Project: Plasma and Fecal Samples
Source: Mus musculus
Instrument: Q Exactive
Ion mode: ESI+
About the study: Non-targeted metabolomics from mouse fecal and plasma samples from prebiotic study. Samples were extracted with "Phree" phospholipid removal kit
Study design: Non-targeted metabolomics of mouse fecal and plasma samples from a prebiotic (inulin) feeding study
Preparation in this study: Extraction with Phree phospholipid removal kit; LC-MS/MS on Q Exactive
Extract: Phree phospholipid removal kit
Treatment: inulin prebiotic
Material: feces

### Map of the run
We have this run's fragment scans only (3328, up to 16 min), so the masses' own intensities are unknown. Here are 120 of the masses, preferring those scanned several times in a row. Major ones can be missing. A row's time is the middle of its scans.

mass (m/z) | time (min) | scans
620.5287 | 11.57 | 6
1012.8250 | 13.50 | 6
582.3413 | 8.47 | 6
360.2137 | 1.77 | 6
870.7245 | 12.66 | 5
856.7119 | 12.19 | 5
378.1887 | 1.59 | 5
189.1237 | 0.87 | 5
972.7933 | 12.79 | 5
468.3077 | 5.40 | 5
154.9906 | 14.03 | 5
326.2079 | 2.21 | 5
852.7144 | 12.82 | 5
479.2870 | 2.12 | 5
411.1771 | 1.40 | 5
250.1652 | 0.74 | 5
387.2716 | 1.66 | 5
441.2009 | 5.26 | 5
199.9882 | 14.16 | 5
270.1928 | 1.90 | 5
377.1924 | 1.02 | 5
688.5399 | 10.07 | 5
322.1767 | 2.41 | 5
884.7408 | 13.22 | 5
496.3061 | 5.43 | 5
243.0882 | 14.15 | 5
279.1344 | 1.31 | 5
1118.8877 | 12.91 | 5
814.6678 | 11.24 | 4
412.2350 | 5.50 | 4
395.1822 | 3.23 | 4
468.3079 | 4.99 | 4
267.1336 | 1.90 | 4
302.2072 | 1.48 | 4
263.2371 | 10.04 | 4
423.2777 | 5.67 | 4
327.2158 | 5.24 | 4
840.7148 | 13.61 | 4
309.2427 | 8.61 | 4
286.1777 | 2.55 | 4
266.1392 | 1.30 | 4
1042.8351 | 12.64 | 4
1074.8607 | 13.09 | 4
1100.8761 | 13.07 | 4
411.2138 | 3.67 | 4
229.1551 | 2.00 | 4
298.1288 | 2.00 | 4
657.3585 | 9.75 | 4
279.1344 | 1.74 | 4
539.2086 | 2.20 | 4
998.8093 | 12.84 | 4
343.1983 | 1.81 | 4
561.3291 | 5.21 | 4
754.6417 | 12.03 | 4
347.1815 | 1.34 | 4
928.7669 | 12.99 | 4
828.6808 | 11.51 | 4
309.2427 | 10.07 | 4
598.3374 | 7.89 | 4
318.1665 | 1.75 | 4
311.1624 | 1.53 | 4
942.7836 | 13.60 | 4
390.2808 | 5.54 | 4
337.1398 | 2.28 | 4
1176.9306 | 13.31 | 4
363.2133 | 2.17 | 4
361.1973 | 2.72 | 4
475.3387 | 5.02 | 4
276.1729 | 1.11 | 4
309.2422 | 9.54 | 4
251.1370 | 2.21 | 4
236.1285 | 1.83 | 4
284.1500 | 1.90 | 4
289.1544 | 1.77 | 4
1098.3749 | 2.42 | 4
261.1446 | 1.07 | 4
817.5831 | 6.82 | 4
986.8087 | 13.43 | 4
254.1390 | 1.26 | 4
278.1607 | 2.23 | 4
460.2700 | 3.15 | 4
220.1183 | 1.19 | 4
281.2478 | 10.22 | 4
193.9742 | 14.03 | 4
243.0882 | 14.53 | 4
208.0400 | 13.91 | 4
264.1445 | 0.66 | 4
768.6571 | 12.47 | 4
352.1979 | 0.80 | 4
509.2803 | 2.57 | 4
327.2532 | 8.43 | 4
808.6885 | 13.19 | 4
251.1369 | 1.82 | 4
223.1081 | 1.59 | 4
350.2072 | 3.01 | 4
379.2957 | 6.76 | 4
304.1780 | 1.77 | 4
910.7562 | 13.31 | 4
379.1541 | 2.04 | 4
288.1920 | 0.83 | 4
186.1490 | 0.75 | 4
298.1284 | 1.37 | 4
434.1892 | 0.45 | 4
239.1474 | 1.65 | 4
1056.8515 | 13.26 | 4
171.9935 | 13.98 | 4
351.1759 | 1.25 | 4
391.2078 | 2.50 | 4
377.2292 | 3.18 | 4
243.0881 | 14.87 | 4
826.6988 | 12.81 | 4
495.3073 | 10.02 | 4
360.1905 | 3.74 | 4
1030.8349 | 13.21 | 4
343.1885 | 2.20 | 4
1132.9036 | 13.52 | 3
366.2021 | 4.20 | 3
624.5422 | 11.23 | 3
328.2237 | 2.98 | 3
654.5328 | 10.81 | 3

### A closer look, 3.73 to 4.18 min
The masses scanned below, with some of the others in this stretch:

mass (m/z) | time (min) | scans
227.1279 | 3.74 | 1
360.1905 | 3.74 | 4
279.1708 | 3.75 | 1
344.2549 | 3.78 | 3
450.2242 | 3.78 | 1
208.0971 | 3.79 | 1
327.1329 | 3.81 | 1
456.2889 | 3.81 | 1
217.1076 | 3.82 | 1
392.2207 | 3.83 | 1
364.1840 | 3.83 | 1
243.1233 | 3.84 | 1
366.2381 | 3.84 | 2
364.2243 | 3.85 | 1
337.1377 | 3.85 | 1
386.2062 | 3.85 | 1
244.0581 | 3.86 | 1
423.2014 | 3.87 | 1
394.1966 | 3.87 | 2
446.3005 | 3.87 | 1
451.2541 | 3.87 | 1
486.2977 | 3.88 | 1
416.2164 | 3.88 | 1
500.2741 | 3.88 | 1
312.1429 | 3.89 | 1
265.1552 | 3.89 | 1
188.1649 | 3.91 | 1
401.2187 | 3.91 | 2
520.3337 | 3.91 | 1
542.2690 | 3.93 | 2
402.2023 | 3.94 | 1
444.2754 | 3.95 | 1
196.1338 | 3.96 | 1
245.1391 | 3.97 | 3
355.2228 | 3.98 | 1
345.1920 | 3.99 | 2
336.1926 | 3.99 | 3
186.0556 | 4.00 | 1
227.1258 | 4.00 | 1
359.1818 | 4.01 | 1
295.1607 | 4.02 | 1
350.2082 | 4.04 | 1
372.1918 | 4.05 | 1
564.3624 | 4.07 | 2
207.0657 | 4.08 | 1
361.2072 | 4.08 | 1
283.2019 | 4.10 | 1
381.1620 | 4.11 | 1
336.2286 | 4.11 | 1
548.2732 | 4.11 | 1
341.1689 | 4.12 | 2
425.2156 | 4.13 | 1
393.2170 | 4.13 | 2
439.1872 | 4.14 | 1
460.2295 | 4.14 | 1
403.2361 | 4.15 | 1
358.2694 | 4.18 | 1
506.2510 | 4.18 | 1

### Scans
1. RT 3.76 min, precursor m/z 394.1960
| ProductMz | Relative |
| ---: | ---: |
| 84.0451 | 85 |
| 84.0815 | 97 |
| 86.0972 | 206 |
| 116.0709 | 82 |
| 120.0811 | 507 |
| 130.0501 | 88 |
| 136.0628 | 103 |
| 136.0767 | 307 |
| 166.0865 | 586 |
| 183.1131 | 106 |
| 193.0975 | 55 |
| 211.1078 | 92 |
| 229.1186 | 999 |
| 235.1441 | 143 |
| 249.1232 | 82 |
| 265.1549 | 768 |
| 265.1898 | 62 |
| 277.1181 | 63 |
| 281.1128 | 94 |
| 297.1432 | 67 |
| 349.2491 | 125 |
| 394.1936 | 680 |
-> Neutral losses: C5H7NO3 to 265.1549. Fragments with one fitting formula: 136.0767 C8H10NO+, 130.0501 C5H8NO3+, 120.0811 C8H10N+, 86.0972 C5H12N+, 84.0815 C5H10N+. Ranked ion formulas (unconfirmed): C19H28N3O6+, score 0.24. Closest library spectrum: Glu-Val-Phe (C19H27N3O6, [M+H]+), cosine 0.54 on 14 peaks; too weak to name it.

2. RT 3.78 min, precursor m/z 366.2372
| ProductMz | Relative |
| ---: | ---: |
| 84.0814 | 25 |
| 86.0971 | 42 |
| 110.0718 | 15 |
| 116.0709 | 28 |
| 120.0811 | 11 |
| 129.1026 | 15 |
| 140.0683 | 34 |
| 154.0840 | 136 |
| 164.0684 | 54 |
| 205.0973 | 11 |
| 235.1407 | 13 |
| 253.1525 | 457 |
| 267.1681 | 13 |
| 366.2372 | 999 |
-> Fragments: 253.1525 C11H22N2NaO3+, 164.0684 C7H11NNaO2+, 154.0840 C6H13NNaO2+, 140.0683 C5H11NNaO2+, 116.0709 C5H10NO2+, 86.0971 C5H12N+. C17H33N3NaO4+; most likely C17H33N3O4 as [M+Na]+. No structure assigned.

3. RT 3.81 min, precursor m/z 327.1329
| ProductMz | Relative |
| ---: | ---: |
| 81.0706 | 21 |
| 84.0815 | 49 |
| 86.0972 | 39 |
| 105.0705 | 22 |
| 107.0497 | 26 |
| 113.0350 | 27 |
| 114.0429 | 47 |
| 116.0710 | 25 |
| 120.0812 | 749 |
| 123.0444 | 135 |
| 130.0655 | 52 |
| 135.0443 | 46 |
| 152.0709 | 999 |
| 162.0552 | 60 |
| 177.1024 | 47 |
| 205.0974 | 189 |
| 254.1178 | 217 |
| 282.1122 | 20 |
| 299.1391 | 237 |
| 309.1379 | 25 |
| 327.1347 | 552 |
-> Neutral losses: CO to 299.1391. Assigned product ions: 299.1391 C17H19N2O3+, 254.1178 C16H16NO2+, 205.0974 C11H13N2O2+, 152.0709 C8H10NO2+, 123.0444 C7H7O2+, 120.0812 C8H10N+. [M+H]+ of C18H18N2O4; a weak lead is O=C1NC(Cc2ccc(O)c(O)c2)C(=O)NC1Cc1ccccc1 or something close to it.
Ranked candidates for C18H18N2O4 [M+H]+: O=C1NC(Cc2ccc(O)c(O)c2)C(=O)NC1Cc1ccccc1 (0.43) | something else (0.57)

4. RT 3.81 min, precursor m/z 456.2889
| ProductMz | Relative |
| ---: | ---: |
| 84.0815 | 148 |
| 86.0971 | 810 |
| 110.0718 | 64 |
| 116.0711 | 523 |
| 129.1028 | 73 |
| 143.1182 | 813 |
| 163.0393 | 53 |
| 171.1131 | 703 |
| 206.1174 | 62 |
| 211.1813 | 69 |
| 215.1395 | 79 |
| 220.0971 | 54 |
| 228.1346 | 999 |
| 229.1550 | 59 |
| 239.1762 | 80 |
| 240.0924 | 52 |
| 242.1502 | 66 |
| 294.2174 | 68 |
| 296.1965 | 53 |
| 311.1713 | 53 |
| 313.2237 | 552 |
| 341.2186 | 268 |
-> Fragments with one fitting formula: 143.1182 C7H15N2O+, 129.1028 C6H13N2O+, 116.0711 C5H10NO2+, 86.0971 C5H12N+, 84.0815 C5H10N+. Ranked ion formulas (unconfirmed): C23H42N3O4S+, score 0.24.

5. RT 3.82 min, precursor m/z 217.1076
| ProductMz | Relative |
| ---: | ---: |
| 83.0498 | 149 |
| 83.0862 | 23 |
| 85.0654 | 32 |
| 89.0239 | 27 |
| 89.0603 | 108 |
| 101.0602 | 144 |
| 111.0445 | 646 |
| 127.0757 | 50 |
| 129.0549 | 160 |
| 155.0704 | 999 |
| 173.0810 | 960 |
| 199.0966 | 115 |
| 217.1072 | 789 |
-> Neutral losses: H2O to 199.0966. Assigned ions: 173.0810 C8H13O4+, 155.0704 C8H11O3+, 129.0549 C6H9O3+, 111.0445 C6H7O2+, 101.0602 C5H9O2+, 83.0498 C5H7O+. [M+H]+ of C10H16O5; best candidate, uncertain: Lactone G (AA-DEG), O=C1CCCCC(=O)OCCOCCO1.
Ranked candidates for C10H16O5 [M+H]+: Lactone G (AA-DEG), O=C1CCCCC(=O)OCCOCCO1 (0.63) | something else (0.37)

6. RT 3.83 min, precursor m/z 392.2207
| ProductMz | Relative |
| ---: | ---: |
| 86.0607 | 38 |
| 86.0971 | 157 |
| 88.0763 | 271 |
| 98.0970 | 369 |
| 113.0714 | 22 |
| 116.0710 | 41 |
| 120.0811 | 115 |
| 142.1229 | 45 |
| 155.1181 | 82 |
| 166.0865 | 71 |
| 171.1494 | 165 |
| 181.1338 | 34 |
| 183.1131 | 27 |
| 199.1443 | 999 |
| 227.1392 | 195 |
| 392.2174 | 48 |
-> Fragments: 199.1443 C10H19N2O2+, 98.0970 C6H12N+. Best ion formula, uncertain: C20H30N3O5+.

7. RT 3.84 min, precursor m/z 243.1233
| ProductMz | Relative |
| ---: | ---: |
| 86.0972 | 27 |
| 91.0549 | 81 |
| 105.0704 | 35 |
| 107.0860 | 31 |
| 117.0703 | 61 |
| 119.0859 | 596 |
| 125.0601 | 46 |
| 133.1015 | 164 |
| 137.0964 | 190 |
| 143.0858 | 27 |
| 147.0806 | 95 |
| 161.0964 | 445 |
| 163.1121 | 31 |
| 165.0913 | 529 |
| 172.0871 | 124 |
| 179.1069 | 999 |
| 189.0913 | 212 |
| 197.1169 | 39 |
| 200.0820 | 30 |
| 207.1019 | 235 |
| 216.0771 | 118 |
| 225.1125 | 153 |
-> Peaks explained: 179.1069 C11H15O2+, 119.0859 C9H11+. C12H19O5+; most likely C12H18O5 as [M+H]+. No structure assigned.

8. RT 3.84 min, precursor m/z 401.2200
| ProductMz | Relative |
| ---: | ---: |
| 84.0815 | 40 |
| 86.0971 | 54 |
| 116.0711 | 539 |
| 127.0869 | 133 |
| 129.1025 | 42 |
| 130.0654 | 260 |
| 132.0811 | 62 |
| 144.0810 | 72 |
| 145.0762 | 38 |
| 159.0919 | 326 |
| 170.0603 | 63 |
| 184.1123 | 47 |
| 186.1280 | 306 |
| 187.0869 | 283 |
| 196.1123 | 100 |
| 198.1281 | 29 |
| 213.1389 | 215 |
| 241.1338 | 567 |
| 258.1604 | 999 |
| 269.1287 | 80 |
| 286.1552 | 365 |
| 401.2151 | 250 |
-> Peaks explained: 286.1552 C16H20N3O2+, 258.1604 C15H20N3O+, 241.1338 C15H17N2O+, 186.1280 C13H16N+, 159.0919 C10H11N2+, 116.0711 C5H10NO2+. Likely CC(C)C(NC(=O)C(N)Cc1c[nH]c2ccccc12)C(=O)N1CCCC1C(=O)O or a close isomer (C21H28N4O4, [M+H]+).

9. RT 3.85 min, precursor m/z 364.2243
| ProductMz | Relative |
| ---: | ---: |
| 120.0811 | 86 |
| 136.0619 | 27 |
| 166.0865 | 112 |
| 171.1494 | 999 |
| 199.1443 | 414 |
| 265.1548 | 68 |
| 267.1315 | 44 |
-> Fragments: 199.1443 C10H19N2O2+, 171.1494 C9H19N2O+. Likely Val-Val-Phe, CC(C)C(N)C(=O)NC(C(=O)NC(Cc1ccccc1)C(=O)O)C(C)C or a close isomer (C19H29N3O4, [M+H]+).

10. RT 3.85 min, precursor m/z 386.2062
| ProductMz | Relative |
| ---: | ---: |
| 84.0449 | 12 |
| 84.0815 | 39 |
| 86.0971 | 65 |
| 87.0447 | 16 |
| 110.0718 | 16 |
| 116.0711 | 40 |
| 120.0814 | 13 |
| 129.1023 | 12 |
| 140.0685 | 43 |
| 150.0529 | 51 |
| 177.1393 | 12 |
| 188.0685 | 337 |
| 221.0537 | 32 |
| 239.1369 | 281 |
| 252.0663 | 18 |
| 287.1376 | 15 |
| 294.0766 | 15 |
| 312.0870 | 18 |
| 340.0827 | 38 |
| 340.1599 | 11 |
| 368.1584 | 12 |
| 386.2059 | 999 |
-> Appears at about the same time as scan 9, and together they fit one molecule, C19H29N3O4, as [M+H]+ there and [M+Na]+ here. So this ion is probably C19H29N3NaO4+.
Ranked candidates for C19H29N3O4 [M+Na]+: Val-Val-Phe, CC(C)C(N)C(=O)NC(C(=O)NC(Cc1ccccc1)C(=O)O)C(C)C (0.29) | something else (0.71)

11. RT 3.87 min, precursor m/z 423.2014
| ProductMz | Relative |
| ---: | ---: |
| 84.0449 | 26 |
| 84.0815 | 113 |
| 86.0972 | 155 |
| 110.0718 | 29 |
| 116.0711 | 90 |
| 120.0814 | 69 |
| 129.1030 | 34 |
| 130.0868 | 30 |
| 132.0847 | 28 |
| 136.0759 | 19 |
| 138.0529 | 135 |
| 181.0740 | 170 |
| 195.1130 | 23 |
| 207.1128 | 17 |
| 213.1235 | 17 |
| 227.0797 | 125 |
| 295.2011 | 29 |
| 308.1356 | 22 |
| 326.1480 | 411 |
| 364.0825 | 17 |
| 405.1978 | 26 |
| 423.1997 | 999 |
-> Elutes with scan 8, and together they fit one molecule, C21H28N4O4, as [M+H]+ there and [M+Na]+ here. Likely CC(C)C(NC(=O)C(N)Cc1c[nH]c2ccccc12)C(=O)N1CCCC1C(=O)O or a close isomer (C21H28N4O4, [M+Na]+). This ion alone may not settle the call.

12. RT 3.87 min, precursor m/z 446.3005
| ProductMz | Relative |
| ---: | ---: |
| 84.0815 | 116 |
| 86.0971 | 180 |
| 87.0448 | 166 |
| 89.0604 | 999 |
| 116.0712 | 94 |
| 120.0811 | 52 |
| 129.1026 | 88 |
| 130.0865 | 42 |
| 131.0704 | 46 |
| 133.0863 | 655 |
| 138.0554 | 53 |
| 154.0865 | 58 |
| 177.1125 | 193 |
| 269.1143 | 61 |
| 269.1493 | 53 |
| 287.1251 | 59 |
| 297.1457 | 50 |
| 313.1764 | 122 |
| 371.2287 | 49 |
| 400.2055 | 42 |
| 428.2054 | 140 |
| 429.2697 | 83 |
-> Fragments with one fitting formula: 133.0863 C6H13O3+, 89.0604 C4H9O2+, 87.0448 C4H7O2+, 86.0971 C5H12N+, 84.0815 C5H10N+.

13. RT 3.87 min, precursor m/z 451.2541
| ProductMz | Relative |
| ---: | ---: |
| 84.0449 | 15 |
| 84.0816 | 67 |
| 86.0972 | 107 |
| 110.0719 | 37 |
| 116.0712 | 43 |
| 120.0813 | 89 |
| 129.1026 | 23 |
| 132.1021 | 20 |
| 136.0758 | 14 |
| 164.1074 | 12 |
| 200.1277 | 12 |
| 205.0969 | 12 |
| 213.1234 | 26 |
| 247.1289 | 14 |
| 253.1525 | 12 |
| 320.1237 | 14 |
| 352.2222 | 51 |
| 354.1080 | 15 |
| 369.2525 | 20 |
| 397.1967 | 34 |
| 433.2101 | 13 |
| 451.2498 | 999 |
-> Fragments with one fitting formula: 129.1026 C6H13N2O+, 120.0813 C8H10N+, 116.0712 C5H10NO2+, 86.0972 C5H12N+, 84.0816 C5H10N+.

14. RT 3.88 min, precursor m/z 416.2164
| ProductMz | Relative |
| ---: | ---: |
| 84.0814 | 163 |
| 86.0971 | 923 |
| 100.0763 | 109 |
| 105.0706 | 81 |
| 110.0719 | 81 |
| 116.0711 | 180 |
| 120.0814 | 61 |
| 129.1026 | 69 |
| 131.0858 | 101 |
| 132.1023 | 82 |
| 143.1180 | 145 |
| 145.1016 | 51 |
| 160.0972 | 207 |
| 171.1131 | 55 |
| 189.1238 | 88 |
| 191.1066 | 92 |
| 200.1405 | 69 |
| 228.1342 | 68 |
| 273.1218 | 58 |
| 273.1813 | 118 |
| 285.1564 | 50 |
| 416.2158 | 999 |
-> Fragments with one fitting formula: 160.0972 C7H14NO3+, 116.0711 C5H10NO2+, 100.0763 C5H10NO+, 86.0971 C5H12N+, 84.0814 C5H10N+.

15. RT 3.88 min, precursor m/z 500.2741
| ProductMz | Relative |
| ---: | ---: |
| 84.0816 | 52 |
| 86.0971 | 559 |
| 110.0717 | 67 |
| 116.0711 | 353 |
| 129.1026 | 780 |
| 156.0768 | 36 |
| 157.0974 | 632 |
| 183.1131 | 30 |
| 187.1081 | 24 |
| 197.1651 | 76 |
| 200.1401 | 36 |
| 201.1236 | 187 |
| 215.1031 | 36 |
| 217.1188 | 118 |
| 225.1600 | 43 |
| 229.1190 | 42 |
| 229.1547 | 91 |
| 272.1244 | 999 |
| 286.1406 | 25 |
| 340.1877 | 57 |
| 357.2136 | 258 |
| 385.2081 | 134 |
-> C22H38N5O8+; most likely C22H37N5O8 as [M+H]+. No structure assigned.

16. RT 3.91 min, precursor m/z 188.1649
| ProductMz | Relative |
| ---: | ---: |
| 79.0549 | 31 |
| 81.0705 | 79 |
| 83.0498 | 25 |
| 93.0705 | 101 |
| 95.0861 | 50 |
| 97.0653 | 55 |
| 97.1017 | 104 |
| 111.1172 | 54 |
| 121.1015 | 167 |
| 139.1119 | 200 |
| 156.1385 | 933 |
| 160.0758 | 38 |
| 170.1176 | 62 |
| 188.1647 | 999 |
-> Assigned ions: 156.1385 C9H18NO+, 139.1119 C9H15O+, 121.1015 C9H13+, 97.1017 C7H13+. Composition C10H22NO2+; not identified further.

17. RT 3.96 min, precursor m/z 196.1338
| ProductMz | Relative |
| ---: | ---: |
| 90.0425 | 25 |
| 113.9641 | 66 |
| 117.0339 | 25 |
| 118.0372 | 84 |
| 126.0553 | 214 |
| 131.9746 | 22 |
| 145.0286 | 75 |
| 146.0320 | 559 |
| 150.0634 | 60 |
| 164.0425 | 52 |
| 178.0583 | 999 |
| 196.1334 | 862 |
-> Best ion formula, uncertain: C11H18NO2+. A better scan would help confirm this. Much of the strong signal is not assigned to this ion.

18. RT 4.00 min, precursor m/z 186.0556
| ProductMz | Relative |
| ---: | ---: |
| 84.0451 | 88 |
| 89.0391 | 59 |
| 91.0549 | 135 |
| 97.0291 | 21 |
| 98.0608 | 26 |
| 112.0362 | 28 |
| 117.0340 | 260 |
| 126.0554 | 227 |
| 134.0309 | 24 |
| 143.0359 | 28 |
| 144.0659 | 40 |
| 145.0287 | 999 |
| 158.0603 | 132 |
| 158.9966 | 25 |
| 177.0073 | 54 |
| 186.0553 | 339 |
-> Composition C11H8NO2+; not identified further.

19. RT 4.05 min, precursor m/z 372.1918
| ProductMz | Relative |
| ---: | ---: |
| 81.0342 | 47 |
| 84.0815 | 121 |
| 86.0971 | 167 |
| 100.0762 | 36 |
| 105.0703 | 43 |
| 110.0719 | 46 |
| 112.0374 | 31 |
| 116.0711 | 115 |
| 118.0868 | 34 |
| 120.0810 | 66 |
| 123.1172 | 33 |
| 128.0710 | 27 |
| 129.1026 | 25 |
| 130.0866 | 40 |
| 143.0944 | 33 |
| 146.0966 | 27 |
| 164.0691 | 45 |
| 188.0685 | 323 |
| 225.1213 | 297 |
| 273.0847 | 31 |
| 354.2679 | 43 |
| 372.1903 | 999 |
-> [M+Na]+ of C18H27N3O4; a weak lead is Ile-Ala-Phe, CCC(C)C(N)C(=O)NC(C)C(=O)NC(Cc1ccccc1)C(=O)O or something close to it. This ion alone may not settle the call.

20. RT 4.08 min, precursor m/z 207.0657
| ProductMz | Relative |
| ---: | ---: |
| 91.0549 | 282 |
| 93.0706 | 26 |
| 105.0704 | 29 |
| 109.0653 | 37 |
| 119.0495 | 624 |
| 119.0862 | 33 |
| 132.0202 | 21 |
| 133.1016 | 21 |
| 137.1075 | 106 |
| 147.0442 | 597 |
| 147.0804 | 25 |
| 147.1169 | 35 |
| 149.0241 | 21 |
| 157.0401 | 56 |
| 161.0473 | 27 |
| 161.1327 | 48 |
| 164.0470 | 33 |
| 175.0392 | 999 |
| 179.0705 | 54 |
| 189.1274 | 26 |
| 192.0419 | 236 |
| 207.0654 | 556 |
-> Fragment formulas: 179.0705 C10H11O3+, 175.0392 C10H7O3+, 149.0241 C8H5O3+, 147.0442 C9H7O2+, 119.0495 C8H7O+, 91.0549 C7H7+. Neutral formula C11H12O5 ([M+H-H2O]+); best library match Sinapic acid, SMILES COc1cc(C=CC(=O)O)cc(OC)c1O. Stereochemistry is not determined.

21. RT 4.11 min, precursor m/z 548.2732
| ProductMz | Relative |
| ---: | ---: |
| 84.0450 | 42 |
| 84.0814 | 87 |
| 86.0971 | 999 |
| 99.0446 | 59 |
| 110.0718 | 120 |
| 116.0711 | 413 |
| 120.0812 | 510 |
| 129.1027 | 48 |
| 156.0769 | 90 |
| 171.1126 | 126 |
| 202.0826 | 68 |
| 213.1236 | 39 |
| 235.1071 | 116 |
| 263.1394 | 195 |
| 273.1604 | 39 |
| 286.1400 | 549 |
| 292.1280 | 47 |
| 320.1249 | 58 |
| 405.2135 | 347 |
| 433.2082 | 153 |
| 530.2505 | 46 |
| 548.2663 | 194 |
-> Fragments with one fitting formula: 156.0769 C6H10N3O2+, 120.0812 C8H10N+, 116.0711 C5H10NO2+, 86.0971 C5H12N+, 84.0814 C5H10N+.

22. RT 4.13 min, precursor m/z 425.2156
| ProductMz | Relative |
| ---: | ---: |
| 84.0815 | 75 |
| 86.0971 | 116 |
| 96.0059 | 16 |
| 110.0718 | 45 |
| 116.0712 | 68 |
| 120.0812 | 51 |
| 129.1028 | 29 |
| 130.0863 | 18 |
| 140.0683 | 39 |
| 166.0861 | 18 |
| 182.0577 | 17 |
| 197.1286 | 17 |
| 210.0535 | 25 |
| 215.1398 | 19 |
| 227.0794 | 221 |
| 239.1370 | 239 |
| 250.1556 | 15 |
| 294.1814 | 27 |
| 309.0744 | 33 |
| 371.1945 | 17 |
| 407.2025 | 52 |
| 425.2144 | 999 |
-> C21H30N4NaO4+; most likely C21H30N4O4 as [M+Na]+. No structure assigned. This ion alone may not settle the call.

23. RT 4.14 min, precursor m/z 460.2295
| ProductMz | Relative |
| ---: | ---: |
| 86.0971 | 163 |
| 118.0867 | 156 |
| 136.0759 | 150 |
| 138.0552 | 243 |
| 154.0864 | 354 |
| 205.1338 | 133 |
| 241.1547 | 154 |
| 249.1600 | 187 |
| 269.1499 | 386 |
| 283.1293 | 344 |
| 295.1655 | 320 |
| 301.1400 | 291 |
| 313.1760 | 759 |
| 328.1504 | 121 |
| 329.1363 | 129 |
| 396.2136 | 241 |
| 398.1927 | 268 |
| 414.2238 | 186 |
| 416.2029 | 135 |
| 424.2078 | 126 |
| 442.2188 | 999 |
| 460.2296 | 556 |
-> Assigned product ions: 442.2188 C20H32N3O8+, 313.1760 C15H25N2O5+, 269.1499 C13H21N2O4+. Ion C20H34N3O9+; neutral C20H33N3O9, RDBE 6; structure open.

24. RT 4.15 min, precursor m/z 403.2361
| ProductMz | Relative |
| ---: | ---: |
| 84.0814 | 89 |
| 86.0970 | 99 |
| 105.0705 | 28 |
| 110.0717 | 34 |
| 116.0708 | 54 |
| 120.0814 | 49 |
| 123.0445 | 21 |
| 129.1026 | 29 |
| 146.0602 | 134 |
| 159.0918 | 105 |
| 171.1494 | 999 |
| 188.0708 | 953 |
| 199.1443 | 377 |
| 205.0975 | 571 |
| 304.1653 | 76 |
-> Fragment formulas: 205.0975 C11H13N2O2+, 199.1443 C10H19N2O2+, 188.0708 C11H10NO2+, 171.1494 C9H19N2O+. C21H31N4O4+; most likely C21H30N4O4 as [M+H]+. No structure assigned.

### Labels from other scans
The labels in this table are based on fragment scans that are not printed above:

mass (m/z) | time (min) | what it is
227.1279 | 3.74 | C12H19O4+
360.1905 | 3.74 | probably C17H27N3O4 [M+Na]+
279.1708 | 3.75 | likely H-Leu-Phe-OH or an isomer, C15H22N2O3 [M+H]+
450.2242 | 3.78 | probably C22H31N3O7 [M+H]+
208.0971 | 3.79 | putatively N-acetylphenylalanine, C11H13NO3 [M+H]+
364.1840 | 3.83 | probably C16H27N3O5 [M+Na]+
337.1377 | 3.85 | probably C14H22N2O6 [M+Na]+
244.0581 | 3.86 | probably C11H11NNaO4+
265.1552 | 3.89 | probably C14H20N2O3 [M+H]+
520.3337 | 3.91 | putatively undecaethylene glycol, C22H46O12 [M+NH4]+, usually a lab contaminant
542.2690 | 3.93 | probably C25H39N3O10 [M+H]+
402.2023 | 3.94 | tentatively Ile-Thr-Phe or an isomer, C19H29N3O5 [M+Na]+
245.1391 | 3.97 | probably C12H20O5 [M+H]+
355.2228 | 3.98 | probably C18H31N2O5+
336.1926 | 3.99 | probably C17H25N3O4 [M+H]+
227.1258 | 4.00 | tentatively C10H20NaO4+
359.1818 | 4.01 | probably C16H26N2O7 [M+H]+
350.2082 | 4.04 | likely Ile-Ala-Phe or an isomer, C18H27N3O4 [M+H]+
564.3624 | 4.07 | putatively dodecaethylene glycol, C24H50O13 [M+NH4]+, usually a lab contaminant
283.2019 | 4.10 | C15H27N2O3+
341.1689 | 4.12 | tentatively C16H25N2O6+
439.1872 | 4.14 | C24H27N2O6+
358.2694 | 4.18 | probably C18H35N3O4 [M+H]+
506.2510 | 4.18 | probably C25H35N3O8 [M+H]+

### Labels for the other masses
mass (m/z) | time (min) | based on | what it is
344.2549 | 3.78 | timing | probably [M+H]+ of the molecule that gives 366.2381 (C17H33N3O4)
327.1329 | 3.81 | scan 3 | tentatively O=C1NC(Cc2ccc(O)c(O)c2)C(=O)NC1Cc1ccccc1 or an isomer, C18H18N2O4 [M+H]+
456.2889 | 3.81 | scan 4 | not assigned
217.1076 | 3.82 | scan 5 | tentatively Lactone G (AA-DEG), C10H16O5 [M+H]+, usually a lab contaminant
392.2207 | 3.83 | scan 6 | tentatively C20H30N3O5+
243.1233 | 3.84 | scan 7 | probably C12H18O5 [M+H]+
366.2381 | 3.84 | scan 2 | probably C17H33N3O4 [M+Na]+
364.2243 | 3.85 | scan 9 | likely Val-Val-Phe or an isomer, C19H29N3O4 [M+H]+
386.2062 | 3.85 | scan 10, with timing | probably [M+Na]+ of the molecule that gives 364.2243 (likely Val-Val-Phe or an isomer)
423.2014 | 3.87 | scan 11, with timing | probably [M+Na]+ of the molecule that gives 401.2187 (C21H28N4O4)
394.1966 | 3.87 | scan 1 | not assigned
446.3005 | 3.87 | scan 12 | not assigned
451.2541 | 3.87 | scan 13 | not assigned
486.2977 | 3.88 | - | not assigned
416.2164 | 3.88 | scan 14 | not assigned
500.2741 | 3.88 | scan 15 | probably C22H37N5O8 [M+H]+
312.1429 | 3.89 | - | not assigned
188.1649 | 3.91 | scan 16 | C10H22NO2+
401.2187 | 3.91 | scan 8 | likely CC(C)C(NC(=O)C(N)Cc1c[nH]c2ccccc12)C(=O)N1CCCC1C(=O)O or an isomer, C21H28N4O4 [M+H]+
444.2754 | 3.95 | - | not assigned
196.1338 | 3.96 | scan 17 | tentatively C11H18NO2+ (the spectrum may be mixed)
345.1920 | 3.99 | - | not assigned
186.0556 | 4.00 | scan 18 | C11H8NO2+
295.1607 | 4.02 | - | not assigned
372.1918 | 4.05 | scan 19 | tentatively Ile-Ala-Phe or an isomer, C18H27N3O4 [M+Na]+
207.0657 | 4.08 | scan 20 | putatively Sinapic acid, C11H12O5 [M+H-H2O]+
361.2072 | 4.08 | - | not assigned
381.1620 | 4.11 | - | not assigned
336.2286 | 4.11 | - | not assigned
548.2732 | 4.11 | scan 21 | not assigned
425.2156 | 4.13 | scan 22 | probably C21H30N4O4 [M+Na]+
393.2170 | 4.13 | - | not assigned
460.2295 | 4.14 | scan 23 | C20H34N3O9+
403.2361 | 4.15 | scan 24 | probably C21H30N4O4 [M+H]+

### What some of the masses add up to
- At 3.84 min, 2 masses probably come from one molecule, C17H33N3O4: 366.2381 [M+Na]+ and 344.2549 [M+H]+.
- At 3.85 min, 2 masses probably come from one molecule, likely Val-Val-Phe or an isomer (C19H29N3O4): 364.2243 [M+H]+ and 386.2062 [M+Na]+.
- At 3.91 min, 2 masses probably come from one molecule, likely CC(C)C(NC(=O)C(N)Cc1c[nH]c2ccccc12)C(=O)N1CCCC1C(=O)O or an isomer (C21H28N4O4): 401.2187 [M+H]+ and 423.2014 [M+Na]+.